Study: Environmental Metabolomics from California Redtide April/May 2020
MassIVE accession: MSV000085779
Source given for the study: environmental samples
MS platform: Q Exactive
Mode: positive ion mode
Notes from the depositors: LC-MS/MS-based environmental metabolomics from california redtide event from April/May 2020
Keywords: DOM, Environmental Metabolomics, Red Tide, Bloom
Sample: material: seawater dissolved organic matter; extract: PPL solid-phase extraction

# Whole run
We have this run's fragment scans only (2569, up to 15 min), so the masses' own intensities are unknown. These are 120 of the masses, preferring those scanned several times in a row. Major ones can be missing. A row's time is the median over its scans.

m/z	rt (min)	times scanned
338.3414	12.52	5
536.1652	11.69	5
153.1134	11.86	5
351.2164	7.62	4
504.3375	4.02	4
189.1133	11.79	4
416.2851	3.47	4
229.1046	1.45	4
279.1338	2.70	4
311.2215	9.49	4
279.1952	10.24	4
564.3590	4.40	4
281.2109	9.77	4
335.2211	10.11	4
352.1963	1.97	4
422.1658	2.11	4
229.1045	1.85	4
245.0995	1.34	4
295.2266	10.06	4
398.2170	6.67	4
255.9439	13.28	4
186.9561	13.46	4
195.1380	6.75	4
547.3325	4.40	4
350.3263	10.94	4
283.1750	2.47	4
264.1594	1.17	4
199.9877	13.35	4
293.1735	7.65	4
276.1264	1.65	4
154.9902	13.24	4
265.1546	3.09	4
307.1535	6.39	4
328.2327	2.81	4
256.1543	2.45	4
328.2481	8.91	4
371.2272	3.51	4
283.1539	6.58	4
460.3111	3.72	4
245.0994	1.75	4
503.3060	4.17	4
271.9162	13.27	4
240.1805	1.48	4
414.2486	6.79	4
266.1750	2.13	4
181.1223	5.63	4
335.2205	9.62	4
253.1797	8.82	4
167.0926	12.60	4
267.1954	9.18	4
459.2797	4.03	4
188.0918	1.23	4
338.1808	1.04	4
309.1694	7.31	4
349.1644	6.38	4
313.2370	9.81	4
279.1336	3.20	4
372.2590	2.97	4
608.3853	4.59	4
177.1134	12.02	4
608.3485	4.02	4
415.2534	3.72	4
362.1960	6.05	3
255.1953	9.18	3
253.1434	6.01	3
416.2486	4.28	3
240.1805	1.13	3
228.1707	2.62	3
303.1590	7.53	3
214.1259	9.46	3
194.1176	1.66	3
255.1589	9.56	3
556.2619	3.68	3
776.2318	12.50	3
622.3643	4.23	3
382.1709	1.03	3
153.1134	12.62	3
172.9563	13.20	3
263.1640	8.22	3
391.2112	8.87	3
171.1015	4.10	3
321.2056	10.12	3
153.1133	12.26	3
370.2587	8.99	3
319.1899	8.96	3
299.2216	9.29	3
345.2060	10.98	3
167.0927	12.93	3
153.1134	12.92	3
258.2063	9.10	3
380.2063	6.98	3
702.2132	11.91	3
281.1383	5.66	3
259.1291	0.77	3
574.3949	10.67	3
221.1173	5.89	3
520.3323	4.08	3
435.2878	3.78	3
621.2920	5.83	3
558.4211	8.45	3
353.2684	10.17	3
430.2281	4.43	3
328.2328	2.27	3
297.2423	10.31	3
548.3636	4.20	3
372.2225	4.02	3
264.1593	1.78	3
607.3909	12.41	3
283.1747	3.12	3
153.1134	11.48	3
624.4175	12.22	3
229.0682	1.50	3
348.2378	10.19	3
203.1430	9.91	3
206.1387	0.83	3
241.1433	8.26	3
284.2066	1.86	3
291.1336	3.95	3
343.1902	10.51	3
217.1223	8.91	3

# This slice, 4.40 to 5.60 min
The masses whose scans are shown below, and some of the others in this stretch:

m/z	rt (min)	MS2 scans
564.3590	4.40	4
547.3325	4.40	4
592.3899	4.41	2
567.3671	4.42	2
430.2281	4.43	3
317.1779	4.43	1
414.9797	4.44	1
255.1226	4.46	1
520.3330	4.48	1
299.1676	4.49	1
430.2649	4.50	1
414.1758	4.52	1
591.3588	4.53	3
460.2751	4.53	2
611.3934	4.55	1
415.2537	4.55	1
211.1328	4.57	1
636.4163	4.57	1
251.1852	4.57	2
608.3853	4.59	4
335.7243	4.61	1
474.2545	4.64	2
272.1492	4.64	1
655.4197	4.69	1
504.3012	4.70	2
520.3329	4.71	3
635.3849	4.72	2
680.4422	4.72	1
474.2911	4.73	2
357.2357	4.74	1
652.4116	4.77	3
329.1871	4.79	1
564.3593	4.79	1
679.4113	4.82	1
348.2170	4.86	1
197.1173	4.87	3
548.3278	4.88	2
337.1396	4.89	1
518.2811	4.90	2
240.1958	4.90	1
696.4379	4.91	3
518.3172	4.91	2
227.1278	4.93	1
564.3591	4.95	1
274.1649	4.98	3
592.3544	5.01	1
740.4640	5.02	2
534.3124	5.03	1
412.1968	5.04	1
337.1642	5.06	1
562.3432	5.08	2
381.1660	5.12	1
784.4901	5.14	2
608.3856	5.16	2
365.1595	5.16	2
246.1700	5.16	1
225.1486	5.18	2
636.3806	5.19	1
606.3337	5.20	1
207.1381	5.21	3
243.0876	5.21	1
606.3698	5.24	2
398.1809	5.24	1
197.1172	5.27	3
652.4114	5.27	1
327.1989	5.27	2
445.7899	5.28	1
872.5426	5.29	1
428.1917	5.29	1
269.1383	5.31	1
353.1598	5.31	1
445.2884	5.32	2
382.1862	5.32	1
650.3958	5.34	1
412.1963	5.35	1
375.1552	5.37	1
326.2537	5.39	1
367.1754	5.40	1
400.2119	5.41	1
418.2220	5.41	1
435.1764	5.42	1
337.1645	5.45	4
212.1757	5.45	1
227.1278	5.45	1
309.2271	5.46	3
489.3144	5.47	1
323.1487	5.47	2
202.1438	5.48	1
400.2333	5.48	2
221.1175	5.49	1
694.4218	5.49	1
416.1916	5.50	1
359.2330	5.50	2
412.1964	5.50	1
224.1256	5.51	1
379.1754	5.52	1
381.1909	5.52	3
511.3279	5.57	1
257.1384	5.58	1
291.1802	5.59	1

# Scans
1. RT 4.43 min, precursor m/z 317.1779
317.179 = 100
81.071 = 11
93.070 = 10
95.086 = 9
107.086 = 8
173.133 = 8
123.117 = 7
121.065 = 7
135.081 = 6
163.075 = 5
Tentative composition C16H29O4S+. Another ion of the same compound would help confirm this.
Peak assignments: 81.071: C6H9+; 93.070: C7H9+; 95.086: C7H11+; 107.086: C8H11+; 121.065: C8H9O+; 123.117: C9H15+; 163.075: C10H11O2+; 173.133: C13H17+; 317.179: precursor

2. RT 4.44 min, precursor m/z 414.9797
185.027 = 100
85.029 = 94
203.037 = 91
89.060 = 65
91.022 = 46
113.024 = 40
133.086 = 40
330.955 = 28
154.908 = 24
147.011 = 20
Small ions: 113.024 C5H5O3+, 89.060 C4H9O2+, 85.029 C4H5O2+. Often a marker: 89.060 (polyethylene glycol unit); isomers are possible. Formula: undetermined. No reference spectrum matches.

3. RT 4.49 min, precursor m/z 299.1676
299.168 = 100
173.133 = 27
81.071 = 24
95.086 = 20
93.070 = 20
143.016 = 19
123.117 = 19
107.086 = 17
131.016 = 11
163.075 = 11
Tentative composition C16H27O3S+.
Peak assignments: 81.071: C6H9+; 93.070: C7H9+; 95.086: C7H11+; 107.086: C8H11+; 123.117: C9H15+; 131.016: C5H7O2S+; 143.016: C6H7O2S+; 163.075: C10H11O2+; 173.133: C13H17+; 299.168: precursor

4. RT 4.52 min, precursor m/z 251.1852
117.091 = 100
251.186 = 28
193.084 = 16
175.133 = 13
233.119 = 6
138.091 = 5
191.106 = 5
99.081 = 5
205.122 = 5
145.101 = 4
Ion C12H27O5+, likely [M+H]+ of C12H26O5; structure open.
Structure candidates for C12H26O5 [M+H]+, most likely first: 16% Tetrapropylene glycol, CC(O)COC(C)COC(C)COC(C)CO; 7% 3-[3-[3-(3-hydroxypropoxy)propoxy]propoxy]propan-1-ol, OCCCOCCCOCCCOCCCO; 6% CC(O)COC(C)COCC(C)OCC(C)O; 4% CC(O)COCC(C)OC(C)COCC(C)O; 67% something else
Peak assignments: 99.081: C6H11O+; 117.091: C6H13O2+; 175.133: C9H19O3+ (loss of C3H8O2); 251.186: precursor

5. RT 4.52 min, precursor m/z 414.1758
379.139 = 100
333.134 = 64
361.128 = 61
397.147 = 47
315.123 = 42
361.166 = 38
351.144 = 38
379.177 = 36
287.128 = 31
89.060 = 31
Ion C19H28NO9+, likely [M+NH4]+ of C19H24O9; structure open.
Peak assignments: 89.060: C4H9O2+; 287.128: C17H19O4+; 315.123: C18H19O5+; 333.134: C18H21O6+; 351.144: C18H23O7+ (loss of CH5NO2); 379.139: C19H23O8+ (loss of H2O + NH3)

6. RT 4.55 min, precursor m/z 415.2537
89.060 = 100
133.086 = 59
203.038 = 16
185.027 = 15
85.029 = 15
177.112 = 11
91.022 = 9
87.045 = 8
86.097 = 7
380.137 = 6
Likely Nonaethylene glycol, OCCOCCOCCOCCOCCOCCOCCOCCOCCO (C18H38O10, [M+H]+).
Structure candidates for C18H38O10 [M+H]+, most likely first: 83% Nonaethylene glycol, OCCOCCOCCOCCOCCOCCOCCOCCOCCO; 17% something else
Peak assignments: 85.029: C4H5O2+; 87.045: C4H7O2+; 89.060: C4H9O2+ (piece *CCOCCO); 177.112: C8H17O4+ (piece *CCOCCOCCOCCO)

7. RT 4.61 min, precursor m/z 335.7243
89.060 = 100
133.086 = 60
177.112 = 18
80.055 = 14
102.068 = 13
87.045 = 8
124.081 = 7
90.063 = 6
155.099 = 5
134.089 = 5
Small ions: 89.060 C4H9O2+, 87.045 C4H7O2+. Often a marker: 89.060 (polyethylene glycol unit); isomers are possible. Formula: undetermined. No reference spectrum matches.

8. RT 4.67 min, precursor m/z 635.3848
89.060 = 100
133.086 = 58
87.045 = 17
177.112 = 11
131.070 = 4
Likely HO-PEG14-OH, OCCOCCOCCOCCOCCOCCOCCOCCOCCOCCOCCOCCOCCOCCO (C28H58O15, [M+H]+).
Structure candidates for C28H58O15 [M+H]+, most likely first: 83% HO-PEG14-OH, OCCOCCOCCOCCOCCOCCOCCOCCOCCOCCOCCOCCOCCOCCO; 17% something else
Peak assignments: 87.045: C4H7O2+; 89.060: C4H9O2+ (piece *CCOCCO); 131.070: C6H11O3+; 177.112: C8H17O4+ (piece *CCOCCOCCOCCO)

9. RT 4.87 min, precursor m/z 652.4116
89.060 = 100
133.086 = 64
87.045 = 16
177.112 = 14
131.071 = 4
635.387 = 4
This mass peaks at the same time as that of scan 8, and together they fit one molecule, C28H58O15, as [M+H]+ there and [M+NH4]+ here. C28H58O15, [M+NH4]+: HO-PEG14-OH or an isomer (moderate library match). OCCOCCOCCOCCOCCOCCOCCOCCOCCOCCOCCOCCOCCOCCO.
Peak assignments: 87.045: C4H7O2+; 89.060: C4H9O2+; 131.071: C6H11O3+; 177.112: C8H17O4+; 635.387: C28H59O15+ (loss of NH3)

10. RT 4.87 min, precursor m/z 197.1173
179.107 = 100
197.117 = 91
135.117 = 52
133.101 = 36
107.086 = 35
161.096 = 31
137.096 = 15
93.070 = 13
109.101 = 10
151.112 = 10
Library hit: Loliolide; C11H16O3; [M+H]+; CC1(C)CC(O)CC2(C)OC(=O)C=C12.
Peak assignments: 93.070: C7H9+; 107.086: C8H11+ (loss of C3H6O3); 109.101: C8H13+ (loss of C3H4O3); 135.117: C10H15+ (loss of CH2O3); 137.096: C9H13O+ (loss of C2H4O2); 151.112: C10H15O+ (loss of CH2O2); 161.096: C11H13O+ (loss of 2 H2O); 179.107: C11H15O2+ (loss of H2O); 197.117: precursor

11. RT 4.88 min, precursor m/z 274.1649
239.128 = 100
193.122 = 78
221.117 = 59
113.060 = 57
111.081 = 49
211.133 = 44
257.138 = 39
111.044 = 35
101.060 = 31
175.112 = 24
Ion C13H24NO5+, likely [M+NH4]+ of C13H20O5; structure open.
Structure candidates for C13H20O5 [M+NH4]+, most likely first: 37% CC1CC(C)(C2OC(=O)C(C)C(O)C2C)OC1=O; 8% CC(=O)C1(C)CC2(O)CC(C)(C(C)=O)OC2(C)O1; 55% something else
Peak assignments: 101.060: C5H9O2+; 111.044: C6H7O2+; 111.081: C7H11O+; 113.060: C6H9O2+; 175.112: C12H15O+; 193.122: C12H17O2+; 211.133: C12H19O3+ (loss of CH5NO2); 221.117: C13H17O3+ (loss of 2 H2O + NH3); 239.128: C13H19O4+ (loss of H2O + NH3)

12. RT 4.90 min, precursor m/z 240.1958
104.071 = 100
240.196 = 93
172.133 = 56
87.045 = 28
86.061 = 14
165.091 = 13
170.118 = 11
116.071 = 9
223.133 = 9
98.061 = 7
Ion C14H26NO2+, likely [M+H]+ of C14H25NO2; structure open.
Structure candidates for C14H25NO2 [M+H]+, most likely first: 11% CC(C)=CCN(CC=C(C)C)CCCC(=O)O (in silico); 89% something else
Peak assignments: 86.061: C4H8NO+; 87.045: C4H7O2+; 98.061: C5H8NO+; 104.071: C4H10NO2+; 116.071: C5H10NO2+; 170.118: C9H16NO2+ (loss of C5H10); 172.133: C9H18NO2+ (loss of C5H8); 240.196: precursor

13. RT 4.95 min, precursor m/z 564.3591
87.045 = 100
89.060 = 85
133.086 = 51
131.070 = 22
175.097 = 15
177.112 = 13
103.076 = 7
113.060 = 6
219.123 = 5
Level 3: C24H50O13 | [M+NH4]+ | dodecaethylene glycol or isomer | OCCOCCOCCOCCOCCOCCOCCOCCOCCOCCOCCOCCO.
Peak assignments: 87.045: C4H7O2+; 89.060: C4H9O2+; 131.070: C6H11O3+; 175.097: C8H15O4+; 177.112: C8H17O4+

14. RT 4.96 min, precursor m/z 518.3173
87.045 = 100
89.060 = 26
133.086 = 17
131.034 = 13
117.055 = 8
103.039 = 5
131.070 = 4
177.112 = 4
Ion C22H48NO12+, likely [M+NH4]+ of C22H44O12; structure open.
Structure candidates for C22H44O12 [M+NH4]+, most likely first: 21% CC(=O)OCCOCCOCCOCCOCCOCCOCCOCCOCCOCCO (in silico); 3% COC(=O)CCOCCOCCOCCOCCOCCOCCOCCOCCOCCO; 76% something else
Peak assignments: 87.045: C4H7O2+; 89.060: C4H9O2+; 103.039: C4H7O3+; 117.055: C5H9O3+; 131.034: C5H7O4+

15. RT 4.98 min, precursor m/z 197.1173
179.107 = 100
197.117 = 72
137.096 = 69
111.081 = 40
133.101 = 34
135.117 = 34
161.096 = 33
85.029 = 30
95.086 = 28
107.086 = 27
[M+H]+ of C11H16O3. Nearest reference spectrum Loliolide, CC1(C)CC(O)CC2(C)OC(=O)C=C12; the fit is partial, so an isomer is as likely.
Peak assignments: 95.086: C7H11+; 107.086: C8H11+ (loss of C3H6O3); 135.117: C10H15+ (loss of CH2O3); 137.096: C9H13O+ (loss of C2H4O2); 161.096: C11H13O+ (loss of 2 H2O); 179.107: C11H15O2+ (loss of H2O); 197.117: precursor

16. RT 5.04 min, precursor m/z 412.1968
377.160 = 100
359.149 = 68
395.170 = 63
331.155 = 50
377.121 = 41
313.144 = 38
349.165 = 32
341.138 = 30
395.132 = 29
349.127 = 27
Ion C20H30NO8+, likely [M+NH4]+ of C20H26O8; structure open.
Peak assignments: 313.144: C19H21O4+; 331.155: C19H23O5+; 349.165: C19H25O6+ (loss of CH5NO2); 359.149: C20H23O6+ (loss of 2 H2O + NH3); 377.160: C20H25O7+ (loss of H2O + NH3); 395.170: C20H27O8+ (loss of NH3)

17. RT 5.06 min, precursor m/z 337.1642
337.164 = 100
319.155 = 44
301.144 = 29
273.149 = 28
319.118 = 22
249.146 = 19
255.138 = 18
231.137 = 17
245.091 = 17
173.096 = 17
Ion C18H25O6+, likely [M+H]+ of C18H24O6; structure open.
Peak assignments: 173.096: C12H13O+; 255.138: C17H19O2+; 273.149: C17H21O3+ (loss of CH2O2 + H2O); 301.144: C18H21O4+ (loss of 2 H2O); 319.155: C18H23O5+ (loss of H2O); 337.164: precursor

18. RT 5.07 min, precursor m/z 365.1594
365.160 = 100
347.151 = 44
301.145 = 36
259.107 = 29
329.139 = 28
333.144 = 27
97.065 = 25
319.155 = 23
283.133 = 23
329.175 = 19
Ion C19H25O7+, likely [M+H]+ of C19H24O7; structure open.
Peak assignments: 97.065: C6H9O+; 283.133: C18H19O3+; 301.145: C18H21O4+ (loss of CH2O2 + H2O); 319.155: C18H23O5+ (loss of CH2O2); 329.139: C19H21O5+ (loss of 2 H2O); 347.151: C19H23O6+ (loss of H2O); 365.160: precursor

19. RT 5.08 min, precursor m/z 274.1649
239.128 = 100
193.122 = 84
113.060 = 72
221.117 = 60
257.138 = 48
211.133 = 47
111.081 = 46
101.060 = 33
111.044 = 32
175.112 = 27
Ion C13H24NO5+, likely [M+NH4]+ of C13H20O5; structure open.
Structure candidates for C13H20O5 [M+NH4]+, most likely first: 37% CC1CC(C)(C2OC(=O)C(C)C(O)C2C)OC1=O; 8% CC(=O)C1(C)CC2(O)CC(C)(C(C)=O)OC2(C)O1; 55% something else
Peak assignments: 101.060: C5H9O2+; 111.044: C6H7O2+; 111.081: C7H11O+; 113.060: C6H9O2+; 175.112: C12H15O+; 193.122: C12H17O2+; 211.133: C12H19O3+ (loss of CH5NO2); 221.117: C13H17O3+ (loss of 2 H2O + NH3); 239.128: C13H19O4+ (loss of H2O + NH3)

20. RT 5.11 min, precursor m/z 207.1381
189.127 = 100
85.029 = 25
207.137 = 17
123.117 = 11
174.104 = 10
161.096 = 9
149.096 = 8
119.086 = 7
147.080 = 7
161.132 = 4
Ion formula C13H19O2+; adduct and structure open.
Structure candidates for C13H18O2 [M+H]+, most likely first: 8% CC1=C(C(=O)C=CCO)C(C)(C)CC=C1; 8% CC(=O)C=C(O)C1=C(C)C=CCC1(C)C; 84% something else
Peak assignments: 85.029: C4H5O2+; 119.086: C9H11+ (loss of C4H8O2); 123.117: C9H15+ (loss of C4H4O2); 147.080: C10H11O+ (loss of C3H8O); 149.096: C10H13O+ (loss of C3H6O); 161.096: C11H13O+ (loss of C2H6O); 161.132: C12H17+ (loss of CH2O2); 189.127: C13H17O+ (loss of H2O); 207.137: precursor

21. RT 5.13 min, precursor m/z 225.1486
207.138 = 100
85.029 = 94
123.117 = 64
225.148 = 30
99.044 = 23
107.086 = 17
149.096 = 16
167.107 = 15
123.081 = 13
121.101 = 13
Ion C13H21O3+, likely [M+H]+ of C13H20O3; structure open.
Peak assignments: 85.029: C4H5O2+; 99.044: C5H7O2+; 107.086: C8H11+; 123.117: C9H15+; 149.096: C10H13O+ (loss of C3H8O2); 167.107: C10H15O2+ (loss of C3H6O); 207.138: C13H19O2+ (loss of H2O); 225.148: precursor

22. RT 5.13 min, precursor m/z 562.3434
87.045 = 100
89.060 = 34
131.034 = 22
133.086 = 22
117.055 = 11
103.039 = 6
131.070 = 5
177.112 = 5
Ion C24H52NO13+, likely [M+NH4]+ of C24H48O13; structure open.
Structure candidates for C24H48O13 [M+NH4]+, most likely first: 22% CC(=O)OCCOCCOCCOCCOCCOCCOCCOCCOCCOCCOCCO (in silico); 78% something else
Peak assignments: 87.045: C4H7O2+; 89.060: C4H9O2+; 103.039: C4H7O3+; 117.055: C5H9O3+; 131.034: C5H7O4+; 131.070: C6H11O3+; 177.112: C8H17O4+

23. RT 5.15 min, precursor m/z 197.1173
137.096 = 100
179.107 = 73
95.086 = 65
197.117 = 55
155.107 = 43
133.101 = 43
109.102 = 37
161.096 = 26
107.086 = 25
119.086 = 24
Ion C11H17O3+, likely [M+H]+ of C11H16O3; structure open.
Structure candidates for C11H16O3 [M+H]+, most likely first: 15% Loliolide, CC1(C)CC(O)CC2(C)OC(=O)C=C12; 85% something else
Peak assignments: 95.086: C7H11+; 107.086: C8H11+ (loss of C3H6O3); 109.102: C8H13+ (loss of C3H4O3); 119.086: C9H11+ (loss of C2H6O3); 137.096: C9H13O+ (loss of C2H4O2); 155.107: C9H15O2+ (loss of C2H2O); 161.096: C11H13O+ (loss of 2 H2O); 179.107: C11H15O2+ (loss of H2O); 197.117: precursor

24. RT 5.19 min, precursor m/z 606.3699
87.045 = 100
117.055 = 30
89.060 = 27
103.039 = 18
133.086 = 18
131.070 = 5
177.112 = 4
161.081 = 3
Ion C26H56NO14+, likely [M+NH4]+ of C26H52O14; structure open.
Structure candidates for C26H52O14 [M+NH4]+, most likely first: 23% CC(=O)OCCOCCOCCOCCOCCOCCOCCOCCOCCOCCOCCOCCO (in silico); 77% something else
Peak assignments: 87.045: C4H7O2+; 89.060: C4H9O2+; 103.039: C4H7O3+; 117.055: C5H9O3+; 131.070: C6H11O3+; 177.112: C8H17O4+

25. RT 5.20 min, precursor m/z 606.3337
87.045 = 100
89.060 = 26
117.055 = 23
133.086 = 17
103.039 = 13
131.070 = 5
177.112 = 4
Ion C25H52NO15+, likely [M+NH4]+ of C25H48O15; structure open.
Peak assignments: 87.045: C4H7O2+; 89.060: C4H9O2+; 103.039: C4H7O3+; 117.055: C5H9O3+; 131.070: C6H11O3+

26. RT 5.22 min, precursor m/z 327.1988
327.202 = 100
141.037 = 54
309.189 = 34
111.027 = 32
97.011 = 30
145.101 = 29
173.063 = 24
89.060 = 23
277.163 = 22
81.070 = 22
Ion formula C18H31O3S+; adduct and structure open.
Peak assignments: 81.070: C6H9+; 97.011: C5H5S+; 111.027: C6H7S+; 141.037: C7H9OS+; 173.063: C8H13O2S+; 277.163: C17H25OS+; 309.189: C18H29O2S+ (loss of H2O); 327.202: precursor

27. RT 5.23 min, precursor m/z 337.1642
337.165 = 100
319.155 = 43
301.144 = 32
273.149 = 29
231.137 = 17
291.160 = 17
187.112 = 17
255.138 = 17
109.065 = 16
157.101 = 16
Ion C18H25O6+, likely [M+H]+ of C18H24O6; structure open.
Peak assignments: 109.065: C7H9O+; 157.101: C12H13+; 187.112: C13H15O+; 273.149: C17H21O3+ (loss of CH2O2 + H2O); 291.160: C17H23O4+ (loss of CH2O2); 301.144: C18H21O4+ (loss of 2 H2O); 319.155: C18H23O5+ (loss of H2O); 337.165: precursor

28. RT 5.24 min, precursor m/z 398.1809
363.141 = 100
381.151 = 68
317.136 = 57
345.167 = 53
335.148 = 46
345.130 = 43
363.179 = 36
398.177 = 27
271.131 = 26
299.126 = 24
Tentative composition C19H28NO8+. The call may need more than this one scan.

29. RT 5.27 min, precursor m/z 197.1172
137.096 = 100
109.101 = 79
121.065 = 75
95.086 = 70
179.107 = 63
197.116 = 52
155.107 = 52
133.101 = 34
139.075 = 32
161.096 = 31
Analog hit: 5-(6-Methyl-6-hydroxyheptyl)furan-2(5H)-one | CC(C)(O)CCCCCC1C=CC(=O)O1 | [M+H-H2O]+ | delta +1.9793 | +O -CH2. Ion formula C11H17O3+. The formula is firmer than the structure.
Peak assignments: 95.086: C7H11+; 109.101: C8H13+ (loss of C3H4O3); 121.065: C8H9O+ (loss of C3H8O2); 137.096: C9H13O+ (loss of C2H4O2); 139.075: C8H11O2+ (loss of C3H6O); 161.096: C11H13O+ (loss of 2 H2O); 179.107: C11H15O2+ (loss of H2O); 197.116: precursor

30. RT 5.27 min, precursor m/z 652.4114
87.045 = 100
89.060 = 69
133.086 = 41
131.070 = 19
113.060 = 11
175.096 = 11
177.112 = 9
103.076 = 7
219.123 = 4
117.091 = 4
[M+NH4]+ of C28H58O15; best candidate, uncertain: HO-PEG14-OH, OCCOCCOCCOCCOCCOCCOCCOCCOCCOCCOCCOCCOCCOCCO. Class: Organooxygen compounds.
Structure candidates for C28H58O15 [M+NH4]+, most likely first: 69% HO-PEG14-OH, OCCOCCOCCOCCOCCOCCOCCOCCOCCOCCOCCOCCOCCOCCO; 31% something else
Peak assignments: 87.045: C4H7O2+; 89.060: C4H9O2+; 103.076: C5H11O2+; 113.060: C6H9O2+; 131.070: C6H11O3+; 175.096: C8H15O4+; 177.112: C8H17O4+; 219.123: C10H19O5+

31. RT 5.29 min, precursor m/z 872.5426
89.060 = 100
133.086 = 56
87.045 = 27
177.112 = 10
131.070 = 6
Likely OCCOCCOCCOCCOCCOCCOCCOCCOCCOCCOCCOCCOCCOCCOCCOCCOCCOCCOCCO (C38H78O20, [M+NH4]+). Class: Organooxygen compounds.
Structure candidates for C38H78O20 [M+NH4]+, most likely first: 73% OCCOCCOCCOCCOCCOCCOCCOCCOCCOCCOCCOCCOCCOCCOCCOCCOCCOCCOCCO; 27% something else
Peak assignments: 87.045: C4H7O2+; 89.060: C4H9O2+ (piece *CCOCCO); 131.070: C6H11O3+; 177.112: C8H17O4+ (piece *CCOCCOCCOCCO)

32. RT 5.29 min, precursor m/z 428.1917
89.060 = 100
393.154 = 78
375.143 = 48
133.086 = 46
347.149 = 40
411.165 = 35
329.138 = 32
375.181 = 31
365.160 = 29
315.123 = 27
Ion C20H30NO9+, likely [M+NH4]+ of C20H26O9; structure open.

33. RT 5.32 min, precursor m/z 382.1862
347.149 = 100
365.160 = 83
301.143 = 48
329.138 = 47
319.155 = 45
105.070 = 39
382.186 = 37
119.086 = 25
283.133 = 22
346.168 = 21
Ion C19H28NO7+, likely [M+NH4]+ of C19H24O7; structure open.
Peak assignments: 105.070: C8H9+; 119.086: C9H11+; 283.133: C18H19O3+; 319.155: C18H23O5+ (loss of CH5NO2); 329.138: C19H21O5+ (loss of 2 H2O + NH3); 347.149: C19H23O6+ (loss of H2O + NH3); 365.160: C19H25O7+ (loss of NH3); 382.186: precursor

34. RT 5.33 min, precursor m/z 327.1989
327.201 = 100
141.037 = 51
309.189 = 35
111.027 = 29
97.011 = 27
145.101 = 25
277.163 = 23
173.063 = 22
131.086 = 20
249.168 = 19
Ion formula C18H31O3S+; adduct and structure open.
Peak assignments: 97.011: C5H5S+; 111.027: C6H7S+; 131.086: C10H11+; 141.037: C7H9OS+; 173.063: C8H13O2S+; 249.168: C16H25S+ (loss of C2H6O3); 277.163: C17H25OS+; 309.189: C18H29O2S+ (loss of H2O); 327.201: precursor

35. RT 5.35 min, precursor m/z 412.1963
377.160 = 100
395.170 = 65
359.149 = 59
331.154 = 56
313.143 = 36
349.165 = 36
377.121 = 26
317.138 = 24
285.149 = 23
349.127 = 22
Ion C20H30NO8+, likely [M+NH4]+ of C20H26O8; structure open.
Peak assignments: 285.149: C18H21O3+; 349.165: C19H25O6+ (loss of CH5NO2); 377.160: C20H25O7+ (loss of H2O + NH3); 395.170: C20H27O8+ (loss of NH3)

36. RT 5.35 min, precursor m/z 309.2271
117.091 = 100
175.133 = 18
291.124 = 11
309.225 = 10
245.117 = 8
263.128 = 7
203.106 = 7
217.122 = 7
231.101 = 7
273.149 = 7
Ion C15H33O6+, likely [M+H]+ of C15H32O6; structure open.
Peak assignments: 117.091: C6H13O2+; 175.133: C9H19O3+; 309.225: precursor

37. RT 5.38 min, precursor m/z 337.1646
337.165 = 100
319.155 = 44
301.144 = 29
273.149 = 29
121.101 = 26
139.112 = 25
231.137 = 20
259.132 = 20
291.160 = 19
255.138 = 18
Ion C18H25O6+, likely [M+H]+ of C18H24O6; structure open.
Peak assignments: 139.112: C9H15O+; 255.138: C17H19O2+; 273.149: C17H21O3+ (loss of CH2O2 + H2O); 291.160: C17H23O4+ (loss of CH2O2); 301.144: C18H21O4+ (loss of 2 H2O); 319.155: C18H23O5+ (loss of H2O); 337.165: precursor

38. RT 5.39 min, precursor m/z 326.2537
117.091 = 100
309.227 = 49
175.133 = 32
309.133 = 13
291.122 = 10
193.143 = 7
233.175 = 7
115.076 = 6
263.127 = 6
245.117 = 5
Comes out with scan 36, and the two masses fit one molecule, C15H32O6, as [M+H]+ there and [M+NH4]+ here. The ion is then C15H36NO6+.
Peak assignments: 115.076: C6H11O2+; 117.091: C6H13O2+; 175.133: C9H19O3+; 193.143: C9H21O4+; 233.175: C12H25O4+

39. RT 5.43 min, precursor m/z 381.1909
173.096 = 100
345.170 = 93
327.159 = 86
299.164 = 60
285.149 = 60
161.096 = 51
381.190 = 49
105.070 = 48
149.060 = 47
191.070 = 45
Ion C20H29O7+, likely [M+H]+ of C20H28O7; structure open.
Peak assignments: 105.070: C8H9+; 149.060: C9H9O2+; 161.096: C11H13O+; 173.096: C12H13O+; 191.070: C11H11O3+; 285.149: C18H21O3+; 299.164: C19H23O3+; 381.190: precursor

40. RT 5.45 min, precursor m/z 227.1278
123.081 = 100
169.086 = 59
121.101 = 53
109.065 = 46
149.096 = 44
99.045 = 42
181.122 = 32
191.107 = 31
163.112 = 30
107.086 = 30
Ion C12H19O4+, likely [M+H]+ of C12H18O4; structure open.
Peak assignments: 99.045: C5H7O2+; 107.086: C8H11+; 109.065: C7H9O+; 149.096: C10H13O+ (loss of C2H6O3); 163.112: C11H15O+ (loss of CH2O2 + H2O); 169.086: C9H13O3+ (loss of C3H6O); 181.122: C11H17O2+ (loss of CH2O2); 191.107: C12H15O2+ (loss of 2 H2O)

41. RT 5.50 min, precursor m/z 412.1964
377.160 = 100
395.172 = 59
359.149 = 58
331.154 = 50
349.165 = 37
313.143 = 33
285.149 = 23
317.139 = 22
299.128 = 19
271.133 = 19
Ion C20H30NO8+, likely [M+NH4]+ of C20H26O8; structure open.
Peak assignments: 271.133: C17H19O3+; 285.149: C18H21O3+; 299.128: C18H19O4+; 317.139: C18H21O5+; 331.154: C19H23O5+; 349.165: C19H25O6+ (loss of CH5NO2); 377.160: C20H25O7+ (loss of H2O + NH3); 395.172: C20H27O8+ (loss of NH3)

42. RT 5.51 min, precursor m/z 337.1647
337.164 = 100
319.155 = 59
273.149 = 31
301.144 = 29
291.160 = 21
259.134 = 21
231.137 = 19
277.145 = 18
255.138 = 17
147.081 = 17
Ion C18H25O6+, likely [M+H]+ of C18H24O6; structure open.
Peak assignments: 147.081: C10H11O+; 255.138: C17H19O2+; 259.134: C16H19O3+ (loss of C2H6O3); 273.149: C17H21O3+ (loss of CH2O2 + H2O); 277.145: C16H21O4+ (loss of C2H4O2); 291.160: C17H23O4+ (loss of CH2O2); 301.144: C18H21O4+ (loss of 2 H2O); 319.155: C18H23O5+ (loss of H2O); 337.164: precursor

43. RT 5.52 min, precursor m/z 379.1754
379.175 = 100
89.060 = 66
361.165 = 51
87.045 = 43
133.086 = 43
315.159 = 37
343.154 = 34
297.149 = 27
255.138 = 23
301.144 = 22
Ion C20H27O7+, likely [M+H]+ of C20H26O7; structure open.
Structure candidates for C20H26O7 [M+H]+, most likely first: 18% Chaparrinone, CC1=CC(=O)C(O)C2(C)C1CC1OC(=O)CC3C(C)C(O)C4(O)OCC13C42; 6% CC1=C(C)C(C2(C)CC3OC(=O)CC4C(C)C(O)C5(O)OCC34C25)OC1=O; 5% CC1CC(C)(O)C(=O)C2CC3C(O)C4(C)OC25C(C(=O)OC35CC4C)C1=O; 3% CC1COC2CC34C5CC(C(C)(C)C)C36CC(=O)OC6OC4(C(=O)O5)C12O; 68% something else
Peak assignments: 87.045: C4H7O2+; 89.060: C4H9O2+; 297.149: C19H21O3+; 301.144: C18H21O4+ (loss of C2H6O3); 343.154: C20H23O5+ (loss of 2 H2O); 361.165: C20H25O6+ (loss of H2O); 379.175: precursor

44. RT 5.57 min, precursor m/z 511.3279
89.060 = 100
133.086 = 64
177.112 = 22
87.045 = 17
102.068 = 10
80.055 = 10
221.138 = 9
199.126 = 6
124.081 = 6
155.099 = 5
Small ions: 89.060 C4H9O2+, 87.045 C4H7O2+. Often a marker: 89.060 (polyethylene glycol unit); isomers are possible. Formula candidates: C28H47O8+ 0.09. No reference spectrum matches.

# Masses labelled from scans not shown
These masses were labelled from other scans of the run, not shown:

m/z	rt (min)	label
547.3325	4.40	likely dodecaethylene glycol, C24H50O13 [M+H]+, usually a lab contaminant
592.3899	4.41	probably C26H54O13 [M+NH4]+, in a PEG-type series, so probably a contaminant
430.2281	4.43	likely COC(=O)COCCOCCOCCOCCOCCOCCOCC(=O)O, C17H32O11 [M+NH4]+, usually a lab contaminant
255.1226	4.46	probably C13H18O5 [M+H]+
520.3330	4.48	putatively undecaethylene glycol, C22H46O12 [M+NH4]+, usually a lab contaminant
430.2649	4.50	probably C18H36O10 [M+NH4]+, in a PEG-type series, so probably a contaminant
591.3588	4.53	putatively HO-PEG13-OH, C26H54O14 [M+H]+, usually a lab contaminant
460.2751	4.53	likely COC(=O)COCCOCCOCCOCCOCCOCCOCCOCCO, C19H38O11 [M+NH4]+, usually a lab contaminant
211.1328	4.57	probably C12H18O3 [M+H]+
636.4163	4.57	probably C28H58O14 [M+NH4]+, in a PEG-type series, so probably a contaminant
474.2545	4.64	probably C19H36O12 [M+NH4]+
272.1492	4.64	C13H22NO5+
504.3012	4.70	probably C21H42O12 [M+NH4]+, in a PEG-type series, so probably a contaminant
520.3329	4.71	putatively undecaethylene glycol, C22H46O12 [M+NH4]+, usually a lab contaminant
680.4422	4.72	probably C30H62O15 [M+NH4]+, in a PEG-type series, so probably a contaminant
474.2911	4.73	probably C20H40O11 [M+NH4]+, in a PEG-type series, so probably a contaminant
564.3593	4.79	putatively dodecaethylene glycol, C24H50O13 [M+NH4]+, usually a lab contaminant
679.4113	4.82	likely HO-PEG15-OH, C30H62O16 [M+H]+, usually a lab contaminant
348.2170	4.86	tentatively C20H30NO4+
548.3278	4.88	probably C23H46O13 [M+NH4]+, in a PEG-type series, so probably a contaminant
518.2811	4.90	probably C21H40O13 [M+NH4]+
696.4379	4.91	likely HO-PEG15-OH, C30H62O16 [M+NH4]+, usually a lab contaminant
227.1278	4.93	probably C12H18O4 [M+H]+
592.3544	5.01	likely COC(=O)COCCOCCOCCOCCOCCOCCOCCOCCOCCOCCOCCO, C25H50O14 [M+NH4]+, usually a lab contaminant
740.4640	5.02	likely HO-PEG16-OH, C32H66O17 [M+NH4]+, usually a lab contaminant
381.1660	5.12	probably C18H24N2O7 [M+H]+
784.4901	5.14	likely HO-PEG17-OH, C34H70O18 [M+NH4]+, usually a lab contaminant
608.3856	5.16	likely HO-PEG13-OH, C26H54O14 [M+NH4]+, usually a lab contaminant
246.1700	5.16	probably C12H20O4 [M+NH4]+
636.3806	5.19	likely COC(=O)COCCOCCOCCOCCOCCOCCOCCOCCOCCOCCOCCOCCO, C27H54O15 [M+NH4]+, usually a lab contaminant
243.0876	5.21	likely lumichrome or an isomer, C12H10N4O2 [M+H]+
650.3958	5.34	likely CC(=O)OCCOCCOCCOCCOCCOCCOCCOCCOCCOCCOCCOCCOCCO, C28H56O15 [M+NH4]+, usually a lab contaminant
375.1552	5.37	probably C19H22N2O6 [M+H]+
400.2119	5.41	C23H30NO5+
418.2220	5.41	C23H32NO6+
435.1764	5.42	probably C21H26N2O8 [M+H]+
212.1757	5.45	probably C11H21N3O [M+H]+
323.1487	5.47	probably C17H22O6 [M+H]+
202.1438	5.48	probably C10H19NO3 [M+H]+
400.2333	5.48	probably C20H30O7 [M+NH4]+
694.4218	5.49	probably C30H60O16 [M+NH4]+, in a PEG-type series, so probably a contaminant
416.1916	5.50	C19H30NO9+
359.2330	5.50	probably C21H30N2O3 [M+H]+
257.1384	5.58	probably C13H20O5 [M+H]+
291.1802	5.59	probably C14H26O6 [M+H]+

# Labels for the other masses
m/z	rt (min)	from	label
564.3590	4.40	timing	probably [M+NH4]+ of the molecule that gives 547.3325 (likely dodecaethylene glycol), usually a lab contaminant
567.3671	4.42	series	probably an ethoxylated polymer, one of a series 44.026 Da apart in neutral mass
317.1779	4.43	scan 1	tentatively C16H29O4S+
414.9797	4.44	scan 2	unassigned
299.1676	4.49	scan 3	tentatively C16H27O3S+
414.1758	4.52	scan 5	probably C19H24O9 [M+NH4]+
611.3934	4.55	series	probably an ethoxylated polymer, one of a series 44.026 Da apart in neutral mass
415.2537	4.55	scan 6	likely Nonaethylene glycol, C18H38O10 [M+H]+, usually a lab contaminant
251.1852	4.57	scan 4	probably C12H26O5 [M+H]+
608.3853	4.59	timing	probably [M+NH4]+ of the molecule that gives 591.3588 (putatively HO-PEG13-OH), usually a lab contaminant
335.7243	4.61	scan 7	unassigned
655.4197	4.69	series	probably an ethoxylated polymer, one of a series 44.026 Da apart in neutral mass
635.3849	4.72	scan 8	likely HO-PEG14-OH, C28H58O15 [M+H]+, usually a lab contaminant
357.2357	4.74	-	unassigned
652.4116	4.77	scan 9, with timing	probably [M+NH4]+ of the molecule that gives 635.3849 (likely HO-PEG14-OH), usually a lab contaminant
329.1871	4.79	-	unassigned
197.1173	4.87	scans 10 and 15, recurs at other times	putatively Loliolide, C11H16O3 [M+H]+ (perhaps background, or a peak's tail)
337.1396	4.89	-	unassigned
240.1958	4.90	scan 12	probably C14H25NO2 [M+H]+
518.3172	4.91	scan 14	probably C22H44O12 [M+NH4]+, in a PEG-type series, so probably a contaminant
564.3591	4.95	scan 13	tentatively dodecaethylene glycol or an isomer, C24H50O13 [M+NH4]+, usually a lab contaminant
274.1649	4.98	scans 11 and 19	probably C13H20O5 [M+NH4]+
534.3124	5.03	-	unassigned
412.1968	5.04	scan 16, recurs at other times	probably C20H26O8 [M+NH4]+ (perhaps background, or a peak's tail)
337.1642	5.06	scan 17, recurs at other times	probably C18H24O6 [M+H]+ (perhaps background, or a peak's tail)
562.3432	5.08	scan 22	probably C24H48O13 [M+NH4]+, in a PEG-type series, so probably a contaminant
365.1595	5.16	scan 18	probably C19H24O7 [M+H]+
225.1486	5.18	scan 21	probably C13H20O3 [M+H]+
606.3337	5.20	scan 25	probably C25H48O15 [M+NH4]+
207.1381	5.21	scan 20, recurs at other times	C13H19O2+ (perhaps background, or a peak's tail)
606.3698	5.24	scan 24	probably C26H52O14 [M+NH4]+, in a PEG-type series, so probably a contaminant
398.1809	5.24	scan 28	tentatively C19H28NO8+
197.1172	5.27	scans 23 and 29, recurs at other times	probably C11H16O3 [M+H]+ (perhaps background, or a peak's tail)
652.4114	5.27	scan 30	tentatively HO-PEG14-OH, C28H58O15 [M+NH4]+, usually a lab contaminant
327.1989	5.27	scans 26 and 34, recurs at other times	C18H31O3S+ (perhaps background, or a peak's tail)
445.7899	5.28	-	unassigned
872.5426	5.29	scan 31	likely OCCOCCOCCOCCOCCOCCOCCOCCOCCOCCOCCOCCOCCOCCOCCOCCOCCOCCOCCO, C38H78O20 [M+NH4]+, usually a lab contaminant
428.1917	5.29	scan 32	probably C20H26O9 [M+NH4]+
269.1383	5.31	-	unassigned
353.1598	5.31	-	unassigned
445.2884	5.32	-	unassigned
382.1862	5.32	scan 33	probably C19H24O7 [M+NH4]+
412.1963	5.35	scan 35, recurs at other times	probably C20H26O8 [M+NH4]+ (perhaps background, or a peak's tail)
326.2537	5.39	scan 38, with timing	probably [M+NH4]+ of the molecule that gives 309.2271 (C15H32O6)
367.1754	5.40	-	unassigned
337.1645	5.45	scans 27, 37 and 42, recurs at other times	probably C18H24O6 [M+H]+ (perhaps background, or a peak's tail)
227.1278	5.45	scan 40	probably C12H18O4 [M+H]+
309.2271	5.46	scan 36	probably C15H32O6 [M+H]+
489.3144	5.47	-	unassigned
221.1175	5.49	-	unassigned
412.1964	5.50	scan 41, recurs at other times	probably C20H26O8 [M+NH4]+ (perhaps background, or a peak's tail)
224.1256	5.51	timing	probably [M+Na]+ of the molecule that gives 202.1438 (C10H19NO3)
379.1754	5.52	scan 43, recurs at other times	probably C20H26O7 [M+H]+ (perhaps background, or a peak's tail)
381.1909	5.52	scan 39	probably C20H28O7 [M+H]+
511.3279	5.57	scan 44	unassigned

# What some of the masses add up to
- At 4.40 min, 2 masses probably come from one molecule, likely dodecaethylene glycol (C24H50O13), usually a lab contaminant: 547.3325 [M+H]+ and 564.3590 [M+NH4]+.
- At 4.53 min, 2 masses probably come from one molecule, putatively HO-PEG13-OH (C26H54O14), usually a lab contaminant: 591.3588 [M+H]+ and 608.3853 [M+NH4]+.
- At 4.72 min, 2 masses probably come from one molecule, likely HO-PEG14-OH (C28H58O15), usually a lab contaminant: 635.3849 [M+H]+ and 652.4116 [M+NH4]+.
- At 5.46 min, 2 masses probably come from one molecule, C15H32O6: 309.2271 [M+H]+ and 326.2537 [M+NH4]+.
- At 5.48 min, 2 masses probably come from one molecule, C10H19NO3: 202.1438 [M+H]+ and 224.1256 [M+Na]+.